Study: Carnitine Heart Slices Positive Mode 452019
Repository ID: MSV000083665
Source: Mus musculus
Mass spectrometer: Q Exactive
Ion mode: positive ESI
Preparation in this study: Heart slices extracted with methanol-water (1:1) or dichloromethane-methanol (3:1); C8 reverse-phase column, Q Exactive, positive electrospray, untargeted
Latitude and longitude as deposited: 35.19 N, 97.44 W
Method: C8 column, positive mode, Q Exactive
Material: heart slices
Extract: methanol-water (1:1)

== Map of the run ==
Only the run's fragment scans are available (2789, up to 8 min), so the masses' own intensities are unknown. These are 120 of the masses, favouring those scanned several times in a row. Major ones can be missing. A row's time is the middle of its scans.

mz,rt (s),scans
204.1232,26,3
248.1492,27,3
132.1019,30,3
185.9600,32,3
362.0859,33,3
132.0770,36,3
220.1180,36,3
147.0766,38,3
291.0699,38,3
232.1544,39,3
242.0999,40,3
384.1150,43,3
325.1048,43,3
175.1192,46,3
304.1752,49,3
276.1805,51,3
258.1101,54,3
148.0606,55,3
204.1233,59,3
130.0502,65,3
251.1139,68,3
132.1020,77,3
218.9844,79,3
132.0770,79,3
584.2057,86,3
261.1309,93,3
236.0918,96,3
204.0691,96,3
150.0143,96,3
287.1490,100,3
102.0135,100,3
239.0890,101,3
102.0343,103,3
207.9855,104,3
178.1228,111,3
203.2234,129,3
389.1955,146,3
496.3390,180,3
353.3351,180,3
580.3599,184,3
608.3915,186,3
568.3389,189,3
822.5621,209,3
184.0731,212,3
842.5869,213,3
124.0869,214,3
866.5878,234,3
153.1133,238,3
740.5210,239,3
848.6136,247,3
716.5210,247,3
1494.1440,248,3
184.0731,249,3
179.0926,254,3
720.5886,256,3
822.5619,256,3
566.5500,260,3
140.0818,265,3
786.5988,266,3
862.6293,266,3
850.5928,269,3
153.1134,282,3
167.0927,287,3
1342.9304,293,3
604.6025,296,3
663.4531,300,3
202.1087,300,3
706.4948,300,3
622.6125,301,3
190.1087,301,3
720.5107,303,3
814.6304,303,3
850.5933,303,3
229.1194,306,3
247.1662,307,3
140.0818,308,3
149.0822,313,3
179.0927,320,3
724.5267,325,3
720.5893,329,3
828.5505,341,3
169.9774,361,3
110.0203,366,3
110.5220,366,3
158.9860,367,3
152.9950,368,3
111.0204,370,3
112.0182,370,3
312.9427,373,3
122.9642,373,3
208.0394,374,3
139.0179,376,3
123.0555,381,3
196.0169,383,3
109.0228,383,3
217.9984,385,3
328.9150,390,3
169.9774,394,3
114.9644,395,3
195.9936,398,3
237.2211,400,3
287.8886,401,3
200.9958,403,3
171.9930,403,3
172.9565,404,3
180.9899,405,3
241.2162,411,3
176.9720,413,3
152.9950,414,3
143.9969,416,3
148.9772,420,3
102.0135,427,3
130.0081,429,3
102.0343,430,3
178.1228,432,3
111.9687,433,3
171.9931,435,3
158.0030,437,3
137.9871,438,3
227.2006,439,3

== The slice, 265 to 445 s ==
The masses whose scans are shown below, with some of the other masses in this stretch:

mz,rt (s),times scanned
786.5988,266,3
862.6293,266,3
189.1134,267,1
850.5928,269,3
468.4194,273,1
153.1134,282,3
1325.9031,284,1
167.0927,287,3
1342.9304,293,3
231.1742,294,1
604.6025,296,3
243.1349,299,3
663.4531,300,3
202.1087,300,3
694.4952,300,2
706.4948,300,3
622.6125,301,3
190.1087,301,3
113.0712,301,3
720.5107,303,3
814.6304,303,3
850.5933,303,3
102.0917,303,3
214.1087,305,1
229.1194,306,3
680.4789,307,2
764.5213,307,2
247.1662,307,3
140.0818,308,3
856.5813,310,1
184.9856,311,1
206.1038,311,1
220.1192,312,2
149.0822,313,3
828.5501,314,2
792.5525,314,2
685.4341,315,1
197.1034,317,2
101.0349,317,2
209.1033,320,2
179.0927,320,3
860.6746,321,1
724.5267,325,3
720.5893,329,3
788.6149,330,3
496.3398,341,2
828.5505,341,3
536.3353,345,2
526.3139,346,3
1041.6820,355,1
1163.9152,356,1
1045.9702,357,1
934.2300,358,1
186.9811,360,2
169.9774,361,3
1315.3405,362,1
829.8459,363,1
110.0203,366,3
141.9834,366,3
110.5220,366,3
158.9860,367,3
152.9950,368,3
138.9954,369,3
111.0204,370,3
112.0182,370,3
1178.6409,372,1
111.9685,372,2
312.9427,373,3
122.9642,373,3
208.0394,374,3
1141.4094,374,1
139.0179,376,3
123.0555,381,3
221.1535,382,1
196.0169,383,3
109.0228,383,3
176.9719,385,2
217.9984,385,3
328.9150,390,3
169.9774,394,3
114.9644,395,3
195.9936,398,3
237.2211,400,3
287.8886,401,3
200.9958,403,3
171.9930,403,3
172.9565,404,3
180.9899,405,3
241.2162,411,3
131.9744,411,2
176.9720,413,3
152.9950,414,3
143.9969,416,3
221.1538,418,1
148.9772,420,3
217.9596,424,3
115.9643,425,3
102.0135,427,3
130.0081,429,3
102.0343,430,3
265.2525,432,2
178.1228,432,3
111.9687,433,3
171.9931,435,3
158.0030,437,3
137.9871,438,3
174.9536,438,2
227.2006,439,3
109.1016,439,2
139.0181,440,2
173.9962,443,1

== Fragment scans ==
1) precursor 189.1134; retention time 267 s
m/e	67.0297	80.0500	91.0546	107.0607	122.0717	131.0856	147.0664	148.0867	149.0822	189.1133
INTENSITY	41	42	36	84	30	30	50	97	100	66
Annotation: The ion is C10H13N4+. This scan alone may not settle the call.
Peak formulas, by exact mass: 67.0297 C3H3N2+; 80.0500 C5H6N+; 91.0546 C7H7+; 107.0607 C6H7N2+; 122.0717 C6H8N3+; 147.0664 C7H7N4+; 148.0867 C8H10N3+; 149.0822 C7H9N4+; 189.1133 C10H13N4+ (precursor)

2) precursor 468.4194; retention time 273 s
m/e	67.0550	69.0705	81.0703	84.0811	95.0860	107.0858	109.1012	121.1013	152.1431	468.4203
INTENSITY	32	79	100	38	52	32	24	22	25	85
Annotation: C32H54NO+; most likely C32H53NO as [M+H]+. No structure assigned.
Peak formulas, by exact mass: 67.0550 C5H7+; 69.0705 C5H9+; 81.0703 C6H9+; 84.0811 C5H10N+; 95.0860 C7H11+; 107.0858 C8H11+; 109.1012 C8H13+; 121.1013 C9H13+; 152.1431 C10H18N+; 468.4203 C32H54NO+ (precursor)

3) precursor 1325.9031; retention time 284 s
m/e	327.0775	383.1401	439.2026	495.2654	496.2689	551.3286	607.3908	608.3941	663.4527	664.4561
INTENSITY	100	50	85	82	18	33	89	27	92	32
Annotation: Tentatively Tris(2,4-di-tert-butylphenyl)phosphate, CC(C)(C)c1ccc(OP(=O)(Oc2ccc(C(C)(C)C)cc2C(C)(C)C)Oc2ccc(C(C)(C)C)cc2C(C)(C)C)c(C(C)(C)C)c1 (C42H63O4P, [2M+H]+). Class: Organic phosphoric acids and derivatives. This ion alone may not settle the call.
Peak formulas, by exact mass: 327.0775 C11H21O7P2+

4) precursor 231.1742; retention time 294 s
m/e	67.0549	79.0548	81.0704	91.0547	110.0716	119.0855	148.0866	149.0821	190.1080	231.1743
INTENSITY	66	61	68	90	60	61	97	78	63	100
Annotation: The ion is C16H23O+.

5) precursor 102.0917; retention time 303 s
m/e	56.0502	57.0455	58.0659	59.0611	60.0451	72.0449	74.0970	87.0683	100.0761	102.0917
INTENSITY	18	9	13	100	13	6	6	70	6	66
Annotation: Tentative composition C5H12NO+.
Peak formulas, by exact mass: 56.0502 C3H6N+; 58.0659 C3H8N+; 60.0451 C2H6NO+; 72.0449 C3H6NO+; 74.0970 C4H12N+; 102.0917 C5H12NO+ (precursor)

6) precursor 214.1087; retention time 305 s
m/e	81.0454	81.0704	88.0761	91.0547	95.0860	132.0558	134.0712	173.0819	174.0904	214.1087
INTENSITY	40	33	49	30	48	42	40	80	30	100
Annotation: Tentative composition C11H12N5+. This spectrum alone may not be enough to confirm it.
Peak formulas, by exact mass: 81.0454 C4H5N2+; 81.0704 C6H9+; 91.0547 C7H7+; 132.0558 C7H6N3+; 134.0712 C7H8N3+; 173.0819 C9H9N4+; 174.0904 C9H10N4+•; 214.1087 C11H12N5+ (precursor)

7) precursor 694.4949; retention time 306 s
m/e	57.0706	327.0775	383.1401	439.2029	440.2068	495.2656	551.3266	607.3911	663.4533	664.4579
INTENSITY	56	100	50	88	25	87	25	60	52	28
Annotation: By mass alone: 57.0706 C4H9+.

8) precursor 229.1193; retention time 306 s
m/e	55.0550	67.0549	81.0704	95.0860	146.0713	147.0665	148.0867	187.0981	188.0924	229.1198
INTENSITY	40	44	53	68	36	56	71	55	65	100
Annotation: Tentative composition C13H18NaO2+. This ion alone may not settle the call.
Peak formulas, by exact mass: 55.0550 C4H7+; 67.0549 C5H7+; 81.0704 C6H9+; 95.0860 C7H11+; 229.1198 C13H18NaO2+ (precursor)

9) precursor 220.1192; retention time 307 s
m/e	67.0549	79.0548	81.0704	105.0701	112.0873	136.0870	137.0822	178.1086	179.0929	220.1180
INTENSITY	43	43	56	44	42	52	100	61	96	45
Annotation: Tentative composition C10H14N5O+. This scan alone may not settle the call.
Peak formulas, by exact mass: 67.0549 C5H7+; 79.0548 C6H7+; 81.0704 C6H9+; 112.0873 C5H10N3+; 136.0870 C7H10N3+; 137.0822 C6H9N4+; 178.1086 C8H12N5+; 179.0929 C8H11N4O+; 220.1180 C10H14N5O+ (precursor)

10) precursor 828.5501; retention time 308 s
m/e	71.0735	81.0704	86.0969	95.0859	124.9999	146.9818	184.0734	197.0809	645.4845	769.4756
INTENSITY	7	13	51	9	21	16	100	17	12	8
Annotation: Tentative composition C46H80NNaO8P+.
Peak formulas, by exact mass: 81.0704 C6H9+; 86.0969 C5H12N+; 95.0859 C7H11+; 146.9818 C2H5NaO4P+; 197.0809 C10H13O4+

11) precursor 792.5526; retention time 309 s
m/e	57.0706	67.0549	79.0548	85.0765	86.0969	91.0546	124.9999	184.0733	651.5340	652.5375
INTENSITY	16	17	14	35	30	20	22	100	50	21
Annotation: Tentative composition C45H79NO8P+.
Peak formulas, by exact mass: 57.0706 C4H9+; 67.0549 C5H7+; 79.0548 C6H7+; 86.0969 C5H12N+; 91.0546 C7H7+; 124.9999 C2H6O4P+; 184.0733 C5H15NO4P+

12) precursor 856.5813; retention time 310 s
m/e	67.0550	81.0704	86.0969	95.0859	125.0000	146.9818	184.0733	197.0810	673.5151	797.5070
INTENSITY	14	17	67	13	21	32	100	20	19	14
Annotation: Tentative composition C48H84NNaO8P+. Class: Glycerophospholipids. This scan alone may not settle the call.
Peak formulas, by exact mass: 67.0550 C5H7+; 81.0704 C6H9+; 86.0969 C5H12N+; 95.0859 C7H11+; 146.9818 C2H5NaO4P+; 197.0810 C10H13O4+

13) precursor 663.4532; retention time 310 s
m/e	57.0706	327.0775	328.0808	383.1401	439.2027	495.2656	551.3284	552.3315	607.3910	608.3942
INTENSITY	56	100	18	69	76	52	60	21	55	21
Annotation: By mass alone: 57.0706 C4H9+.

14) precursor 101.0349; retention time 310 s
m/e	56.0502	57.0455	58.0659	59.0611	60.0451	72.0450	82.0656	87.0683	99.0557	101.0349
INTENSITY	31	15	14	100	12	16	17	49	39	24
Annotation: C3H5N2O2+; most likely C3H4N2O2 as [M+H]+. No structure assigned. Much of the strong signal is not assigned to this ion.

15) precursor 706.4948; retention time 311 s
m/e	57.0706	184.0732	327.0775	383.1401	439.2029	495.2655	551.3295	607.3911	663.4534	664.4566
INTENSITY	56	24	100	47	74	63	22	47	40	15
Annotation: By mass alone: 57.0706 C4H9+.

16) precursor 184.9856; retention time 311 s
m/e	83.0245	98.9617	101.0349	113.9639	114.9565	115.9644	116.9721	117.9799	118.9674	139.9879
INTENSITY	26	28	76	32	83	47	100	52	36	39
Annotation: Likely inorganic or metal-containing ion. This scan alone may not settle the call.

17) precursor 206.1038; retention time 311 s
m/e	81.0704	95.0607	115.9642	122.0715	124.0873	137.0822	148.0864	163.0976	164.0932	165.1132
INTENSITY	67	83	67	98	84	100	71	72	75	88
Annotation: Tentative composition C9H12N5O+.
Peak formulas, by exact mass: 81.0704 C6H9+; 95.0607 C5H7N2+; 122.0715 C6H8N3+; 124.0873 C6H10N3+; 137.0822 C6H9N4+; 148.0864 C8H10N3+; 163.0976 C8H11N4+; 164.0932 C7H10N5+

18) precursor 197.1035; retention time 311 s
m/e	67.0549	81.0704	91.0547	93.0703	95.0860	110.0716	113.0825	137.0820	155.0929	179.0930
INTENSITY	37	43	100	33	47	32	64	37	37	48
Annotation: C8H13N4O2+; most likely C8H12N4O2 as [M+H]+. No structure assigned. This scan alone may not settle the call.
Peak formulas, by exact mass: 67.0549 C5H7+; 81.0704 C6H9+; 110.0716 C5H8N3+; 113.0825 C4H9N4+; 137.0820 C6H9N4+; 155.0929 C6H11N4O+; 179.0930 C8H11N4O+

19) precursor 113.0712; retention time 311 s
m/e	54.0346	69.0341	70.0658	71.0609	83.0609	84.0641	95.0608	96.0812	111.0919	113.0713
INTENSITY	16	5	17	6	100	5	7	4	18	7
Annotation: C5H9N2O+; most likely C5H8N2O as [M+H]+. No structure assigned.
Peak formulas, by exact mass: 54.0346 C3H4N+; 69.0341 C4H5O+; 70.0658 C4H8N+; 71.0609 C3H7N2+; 83.0609 C4H7N2+; 95.0608 C5H7N2+; 113.0713 C5H9N2O+ (precursor)

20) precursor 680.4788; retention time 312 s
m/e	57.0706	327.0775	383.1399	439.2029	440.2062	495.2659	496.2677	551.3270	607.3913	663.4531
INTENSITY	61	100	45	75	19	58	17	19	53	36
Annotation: [M+NH4]+ of C42H63O4P, probably Tris(2,4-di-tert-butylphenyl)phosphate, CC(C)(C)c1ccc(OP(=O)(Oc2ccc(C(C)(C)C)cc2C(C)(C)C)Oc2ccc(C(C)(C)C)cc2C(C)(C)C)c(C(C)(C)C)c1. Class: Organic phosphoric acids and derivatives.
Peak formulas, by exact mass: 57.0706 C4H9+; 327.0775 C18H16O4P+; 439.2029 C26H32O4P+; 495.2659 C30H40O4P+; 607.3913 C38H56O4P+; 663.4531 C42H64O4P+
Structure candidates for C42H63O4P [M+NH4]+, most likely first: Tris(2,4-di-tert-butylphenyl)phosphate, CC(C)(C)c1ccc(OP(=O)(Oc2ccc(C(C)(C)C)cc2C(C)(C)C)Oc2ccc(C(C)(C)C)cc2C(C)(C)C)c(C(C)(C)C)c1, p=0.72; not listed, p=0.28

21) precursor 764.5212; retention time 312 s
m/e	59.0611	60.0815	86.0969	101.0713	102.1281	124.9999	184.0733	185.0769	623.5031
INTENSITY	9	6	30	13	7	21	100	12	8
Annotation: Tentative composition C43H75NO8P+. Class: Glycerophospholipids.
Peak formulas, by exact mass: 60.0815 C3H10N+; 86.0969 C5H12N+; 102.1281 C6H16N+; 124.9999 C2H6O4P+; 184.0733 C5H15NO4P+

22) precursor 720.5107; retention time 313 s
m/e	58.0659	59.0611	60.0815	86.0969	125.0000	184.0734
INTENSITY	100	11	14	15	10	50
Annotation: By mass alone: 86.0969 C5H12N+, 60.0815 C3H10N+, 59.0611 C2H7N2+, 58.0659 C3H8N+.

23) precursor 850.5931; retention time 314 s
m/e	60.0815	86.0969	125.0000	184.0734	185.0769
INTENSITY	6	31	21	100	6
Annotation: Tentatively the lipid PC 40:6;O (C48H84NO9P, [M+H]+).
Peak formulas, by exact mass: 60.0815 C3H10N+; 86.0969 C5H12N+; 125.0000 C2H6O4P+; 184.0734 C5H15NO4P+

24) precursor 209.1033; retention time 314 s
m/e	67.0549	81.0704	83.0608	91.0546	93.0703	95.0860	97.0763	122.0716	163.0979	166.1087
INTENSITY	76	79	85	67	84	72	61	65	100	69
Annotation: The ion is C9H13N4O2+. This scan alone may not settle the call.
Peak formulas, by exact mass: 67.0549 C5H7+; 81.0704 C6H9+; 83.0608 C4H7N2+; 91.0546 C7H7+; 93.0703 C7H9+; 95.0860 C7H11+; 97.0763 C5H9N2+; 122.0716 C6H8N3+; 163.0979 C8H11N4+
Structure candidates for C9H14N4O3 [M+H-H2O]+, most likely first: Carnosine, NCCC(=O)NC(Cc1cnc[nH]1)C(=O)O, p=0.20; not listed, p=0.80

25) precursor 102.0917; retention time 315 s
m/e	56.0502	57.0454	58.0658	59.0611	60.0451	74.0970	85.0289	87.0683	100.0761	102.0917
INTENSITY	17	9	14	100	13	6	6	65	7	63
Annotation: Tentative composition C5H12NO+.
Peak formulas, by exact mass: 56.0502 C3H6N+; 58.0658 C3H8N+; 60.0451 C2H6NO+; 74.0970 C4H12N+; 102.0917 C5H12NO+ (precursor)

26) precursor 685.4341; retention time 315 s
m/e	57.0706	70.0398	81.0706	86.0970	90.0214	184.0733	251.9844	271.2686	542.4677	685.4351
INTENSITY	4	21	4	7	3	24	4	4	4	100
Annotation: By mass alone: 86.0970 C5H12N+, 81.0706 C6H9+, 70.0398 C2H4N3+, 57.0706 C4H9+.

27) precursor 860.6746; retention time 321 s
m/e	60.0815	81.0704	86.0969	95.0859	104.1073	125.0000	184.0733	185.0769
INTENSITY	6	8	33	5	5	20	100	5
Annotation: By mass alone: 104.1073 C5H14NO+, 86.0969 C5H12N+, 81.0704 C6H9+, 60.0815 C3H10N+.

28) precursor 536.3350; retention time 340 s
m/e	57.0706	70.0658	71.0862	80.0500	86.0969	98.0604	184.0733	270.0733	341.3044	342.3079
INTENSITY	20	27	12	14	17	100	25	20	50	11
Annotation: Candidate ion formulas, none certain: C26H51NO8P+, score 0.72. Top candidate: [M+H]+ of C26H50NO8P. If C26H51NO8P+: fragments: 341.3044 C21H41O3+, 270.0733 C8H17NO7P+, 184.0733 C5H15NO4P+, 98.0604 C5H8NO+, 86.0969 C5H12N+, 80.0500 C5H6N+, 71.0862 C5H11+, 70.0658 C4H8N+, 57.0706 C4H9+.

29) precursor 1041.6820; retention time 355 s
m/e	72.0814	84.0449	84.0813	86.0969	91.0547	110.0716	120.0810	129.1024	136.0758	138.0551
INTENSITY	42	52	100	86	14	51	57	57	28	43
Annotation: By mass alone: 120.0810 C8H10N+, 110.0716 C5H8N3+, 91.0547 C7H7+, 86.0969 C5H12N+, 84.0813 C5H10N+, 84.0449 C4H6NO+, 72.0814 C4H10N+.

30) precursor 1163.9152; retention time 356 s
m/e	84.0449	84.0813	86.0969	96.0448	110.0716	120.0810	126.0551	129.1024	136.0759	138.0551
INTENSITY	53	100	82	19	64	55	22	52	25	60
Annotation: By mass alone: 120.0810 C8H10N+, 110.0716 C5H8N3+, 96.0448 C5H6NO+, 86.0969 C5H12N+, 84.0813 C5H10N+, 84.0449 C4H6NO+.

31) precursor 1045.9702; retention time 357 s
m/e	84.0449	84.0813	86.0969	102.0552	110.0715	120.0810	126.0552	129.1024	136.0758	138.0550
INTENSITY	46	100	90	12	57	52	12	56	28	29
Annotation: By mass alone: 120.0810 C8H10N+, 110.0715 C5H8N3+, 102.0552 C4H8NO2+, 86.0969 C5H12N+, 84.0813 C5H10N+, 84.0449 C4H6NO+.

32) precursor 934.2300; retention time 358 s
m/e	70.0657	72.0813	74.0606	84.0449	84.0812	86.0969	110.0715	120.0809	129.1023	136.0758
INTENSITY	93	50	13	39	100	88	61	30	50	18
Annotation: By mass alone: 120.0809 C8H10N+, 110.0715 C5H8N3+, 86.0969 C5H12N+, 84.0812 C5H10N+, 84.0449 C4H6NO+, 74.0606 C3H8NO+, 72.0813 C4H10N+, 70.0657 C4H8N+.

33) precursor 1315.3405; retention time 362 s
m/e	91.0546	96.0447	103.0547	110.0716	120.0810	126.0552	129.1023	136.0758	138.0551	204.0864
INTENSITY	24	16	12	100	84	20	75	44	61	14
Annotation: By mass alone: 120.0810 C8H10N+, 110.0716 C5H8N3+, 103.0547 C8H7+, 96.0447 C5H6NO+, 91.0546 C7H7+.

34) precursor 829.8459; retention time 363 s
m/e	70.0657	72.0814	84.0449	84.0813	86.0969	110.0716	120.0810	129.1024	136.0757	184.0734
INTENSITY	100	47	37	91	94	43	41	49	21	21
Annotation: By mass alone: 120.0810 C8H10N+, 110.0716 C5H8N3+, 86.0969 C5H12N+, 84.0813 C5H10N+, 84.0449 C4H6NO+, 72.0814 C4H10N+, 70.0657 C4H8N+.

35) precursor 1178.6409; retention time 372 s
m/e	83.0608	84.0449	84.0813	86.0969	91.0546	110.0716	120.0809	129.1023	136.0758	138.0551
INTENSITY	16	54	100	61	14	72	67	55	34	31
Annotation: By mass alone: 120.0809 C8H10N+, 110.0716 C5H8N3+, 91.0546 C7H7+, 86.0969 C5H12N+, 84.0813 C5H10N+, 84.0449 C4H6NO+, 83.0608 C4H7N2+.

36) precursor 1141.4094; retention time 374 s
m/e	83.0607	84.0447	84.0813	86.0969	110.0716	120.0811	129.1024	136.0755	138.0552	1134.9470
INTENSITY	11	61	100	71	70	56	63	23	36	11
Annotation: By mass alone: 120.0811 C8H10N+, 110.0716 C5H8N3+, 86.0969 C5H12N+, 84.0813 C5H10N+, 84.0447 C4H6NO+, 83.0607 C4H7N2+.

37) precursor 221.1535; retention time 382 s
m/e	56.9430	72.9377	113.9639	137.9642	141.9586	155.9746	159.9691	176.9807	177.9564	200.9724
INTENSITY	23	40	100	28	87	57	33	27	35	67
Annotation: Tentative composition C14H21O2+. This spectrum alone may not be enough to confirm it. Much of the strong signal is not assigned to this ion.

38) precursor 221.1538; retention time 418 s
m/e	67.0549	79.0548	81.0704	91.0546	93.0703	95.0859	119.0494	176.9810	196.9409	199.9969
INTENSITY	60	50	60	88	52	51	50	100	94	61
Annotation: Tentative composition C14H21O2+. This scan alone may not settle the call.
Peak formulas, by exact mass: 67.0549 C5H7+; 79.0548 C6H7+; 81.0704 C6H9+; 91.0546 C7H7+; 93.0703 C7H9+; 95.0859 C7H11+; 119.0494 C8H7O+

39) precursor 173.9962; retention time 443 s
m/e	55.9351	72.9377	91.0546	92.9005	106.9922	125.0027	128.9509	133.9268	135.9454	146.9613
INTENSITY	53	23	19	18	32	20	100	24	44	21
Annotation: Likely inorganic or metal-containing ion.

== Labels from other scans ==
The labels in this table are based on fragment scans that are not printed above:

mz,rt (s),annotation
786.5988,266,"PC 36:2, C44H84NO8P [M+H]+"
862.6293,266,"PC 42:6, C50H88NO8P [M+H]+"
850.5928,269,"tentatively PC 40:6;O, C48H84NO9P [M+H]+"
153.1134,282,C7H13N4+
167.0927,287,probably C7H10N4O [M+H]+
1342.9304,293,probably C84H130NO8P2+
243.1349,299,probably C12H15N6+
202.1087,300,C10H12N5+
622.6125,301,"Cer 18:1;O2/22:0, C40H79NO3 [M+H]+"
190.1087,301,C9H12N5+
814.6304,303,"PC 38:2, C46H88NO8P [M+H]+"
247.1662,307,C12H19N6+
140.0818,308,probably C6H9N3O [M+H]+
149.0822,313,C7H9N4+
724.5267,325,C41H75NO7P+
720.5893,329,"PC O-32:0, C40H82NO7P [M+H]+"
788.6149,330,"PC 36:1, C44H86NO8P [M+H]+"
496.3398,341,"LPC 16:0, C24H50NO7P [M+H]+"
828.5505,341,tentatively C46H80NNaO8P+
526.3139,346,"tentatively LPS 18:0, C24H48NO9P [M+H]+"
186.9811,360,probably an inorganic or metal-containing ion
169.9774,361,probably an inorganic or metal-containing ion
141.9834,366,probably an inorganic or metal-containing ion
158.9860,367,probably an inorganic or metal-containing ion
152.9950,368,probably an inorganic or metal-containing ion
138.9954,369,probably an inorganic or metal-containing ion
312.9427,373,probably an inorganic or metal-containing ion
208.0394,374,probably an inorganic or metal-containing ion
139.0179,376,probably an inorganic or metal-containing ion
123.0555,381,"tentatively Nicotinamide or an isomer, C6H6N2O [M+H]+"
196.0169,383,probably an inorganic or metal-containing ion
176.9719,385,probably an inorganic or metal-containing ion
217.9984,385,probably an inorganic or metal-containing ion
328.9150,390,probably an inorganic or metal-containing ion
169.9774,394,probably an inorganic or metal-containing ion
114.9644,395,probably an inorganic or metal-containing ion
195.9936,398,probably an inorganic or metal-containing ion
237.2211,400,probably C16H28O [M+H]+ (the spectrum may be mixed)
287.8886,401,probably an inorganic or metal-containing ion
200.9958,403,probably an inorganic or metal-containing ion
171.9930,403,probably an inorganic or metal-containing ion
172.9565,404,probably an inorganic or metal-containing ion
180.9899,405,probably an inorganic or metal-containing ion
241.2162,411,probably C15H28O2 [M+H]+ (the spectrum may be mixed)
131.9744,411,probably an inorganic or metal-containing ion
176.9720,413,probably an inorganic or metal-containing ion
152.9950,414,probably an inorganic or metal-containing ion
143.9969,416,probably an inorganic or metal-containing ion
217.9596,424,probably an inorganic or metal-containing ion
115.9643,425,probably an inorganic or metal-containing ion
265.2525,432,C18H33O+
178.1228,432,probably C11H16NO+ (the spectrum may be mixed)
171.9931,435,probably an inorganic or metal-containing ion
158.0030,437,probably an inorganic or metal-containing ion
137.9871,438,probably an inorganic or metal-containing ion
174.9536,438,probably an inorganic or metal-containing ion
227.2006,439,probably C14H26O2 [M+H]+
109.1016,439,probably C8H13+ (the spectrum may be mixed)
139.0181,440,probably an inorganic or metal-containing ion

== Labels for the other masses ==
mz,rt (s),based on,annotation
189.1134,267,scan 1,probably C10H13N4+
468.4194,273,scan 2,probably C32H53NO [M+H]+
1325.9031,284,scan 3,"tentatively Tris(2,4-di-tert-butylphenyl)phosphate, C42H63O4P [2M+H]+, usually a lab contaminant"
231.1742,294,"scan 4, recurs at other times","probably C16H23O+ (perhaps background, or a peak's tail)"
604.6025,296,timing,probably [M+H-H2O]+ of the molecule that gives 622.6125 (Cer 18:1;O2/22:0)
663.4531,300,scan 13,no label
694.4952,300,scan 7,no label
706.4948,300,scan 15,no label
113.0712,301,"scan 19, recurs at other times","probably C5H8N2O [M+H]+ (perhaps background, or a peak's tail)"
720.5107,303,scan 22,no label
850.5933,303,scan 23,"tentatively PC 40:6;O, C48H84NO9P [M+H]+"
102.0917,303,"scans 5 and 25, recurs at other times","tentatively C5H12NO+ (perhaps background, or a peak's tail)"
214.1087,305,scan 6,tentatively C11H12N5+
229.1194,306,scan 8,tentatively C13H18NaO2+
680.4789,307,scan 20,"likely Tris(2,4-di-tert-butylphenyl)phosphate, C42H63O4P [M+NH4]+, usually a lab contaminant"
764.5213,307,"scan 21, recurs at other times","tentatively C43H75NO8P+ (perhaps background, or a peak's tail)"
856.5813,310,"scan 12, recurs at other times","tentatively C48H84NNaO8P+ (perhaps background, or a peak's tail)"
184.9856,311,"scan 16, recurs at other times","probably an inorganic or metal-containing ion (perhaps background, or a peak's tail)"
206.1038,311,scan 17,tentatively C9H12N5O+
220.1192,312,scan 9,tentatively C10H14N5O+
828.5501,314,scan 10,tentatively C46H80NNaO8P+
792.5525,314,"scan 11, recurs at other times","tentatively C45H79NO8P+ (perhaps background, or a peak's tail)"
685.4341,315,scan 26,no label
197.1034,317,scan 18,probably C8H12N4O2 [M+H]+
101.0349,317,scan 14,probably C3H4N2O2 [M+H]+ (the spectrum may be mixed)
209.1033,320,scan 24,probably C9H13N4O2+
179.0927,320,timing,probably [M+H-H2O]+ of the molecule that gives 197.1034 (C8H12N4O2)
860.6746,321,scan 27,no label
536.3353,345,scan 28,no label
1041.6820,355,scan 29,no label
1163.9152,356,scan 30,no label
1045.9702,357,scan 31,no label
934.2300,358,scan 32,no label
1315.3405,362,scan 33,no label
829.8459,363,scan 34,no label
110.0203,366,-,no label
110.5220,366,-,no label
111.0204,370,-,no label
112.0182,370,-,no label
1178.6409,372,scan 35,no label
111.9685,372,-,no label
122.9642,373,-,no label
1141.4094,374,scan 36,no label
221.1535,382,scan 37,tentatively C14H21O2+ (the spectrum may be mixed)
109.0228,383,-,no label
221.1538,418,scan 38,tentatively C14H21O2+
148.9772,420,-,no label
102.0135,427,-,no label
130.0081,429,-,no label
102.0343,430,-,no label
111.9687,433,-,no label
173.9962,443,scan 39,probably an inorganic or metal-containing ion

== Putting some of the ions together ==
- At 301 s, 2 masses probably come from one molecule, Cer 18:1;O2/22:0 (C40H79NO3): 622.6125 [M+H]+ and 604.6025 [M+H-H2O]+.
- At 317 s, 2 masses probably come from one molecule, C8H12N4O2: 197.1034 [M+H]+ and 179.0927 [M+H-H2O]+.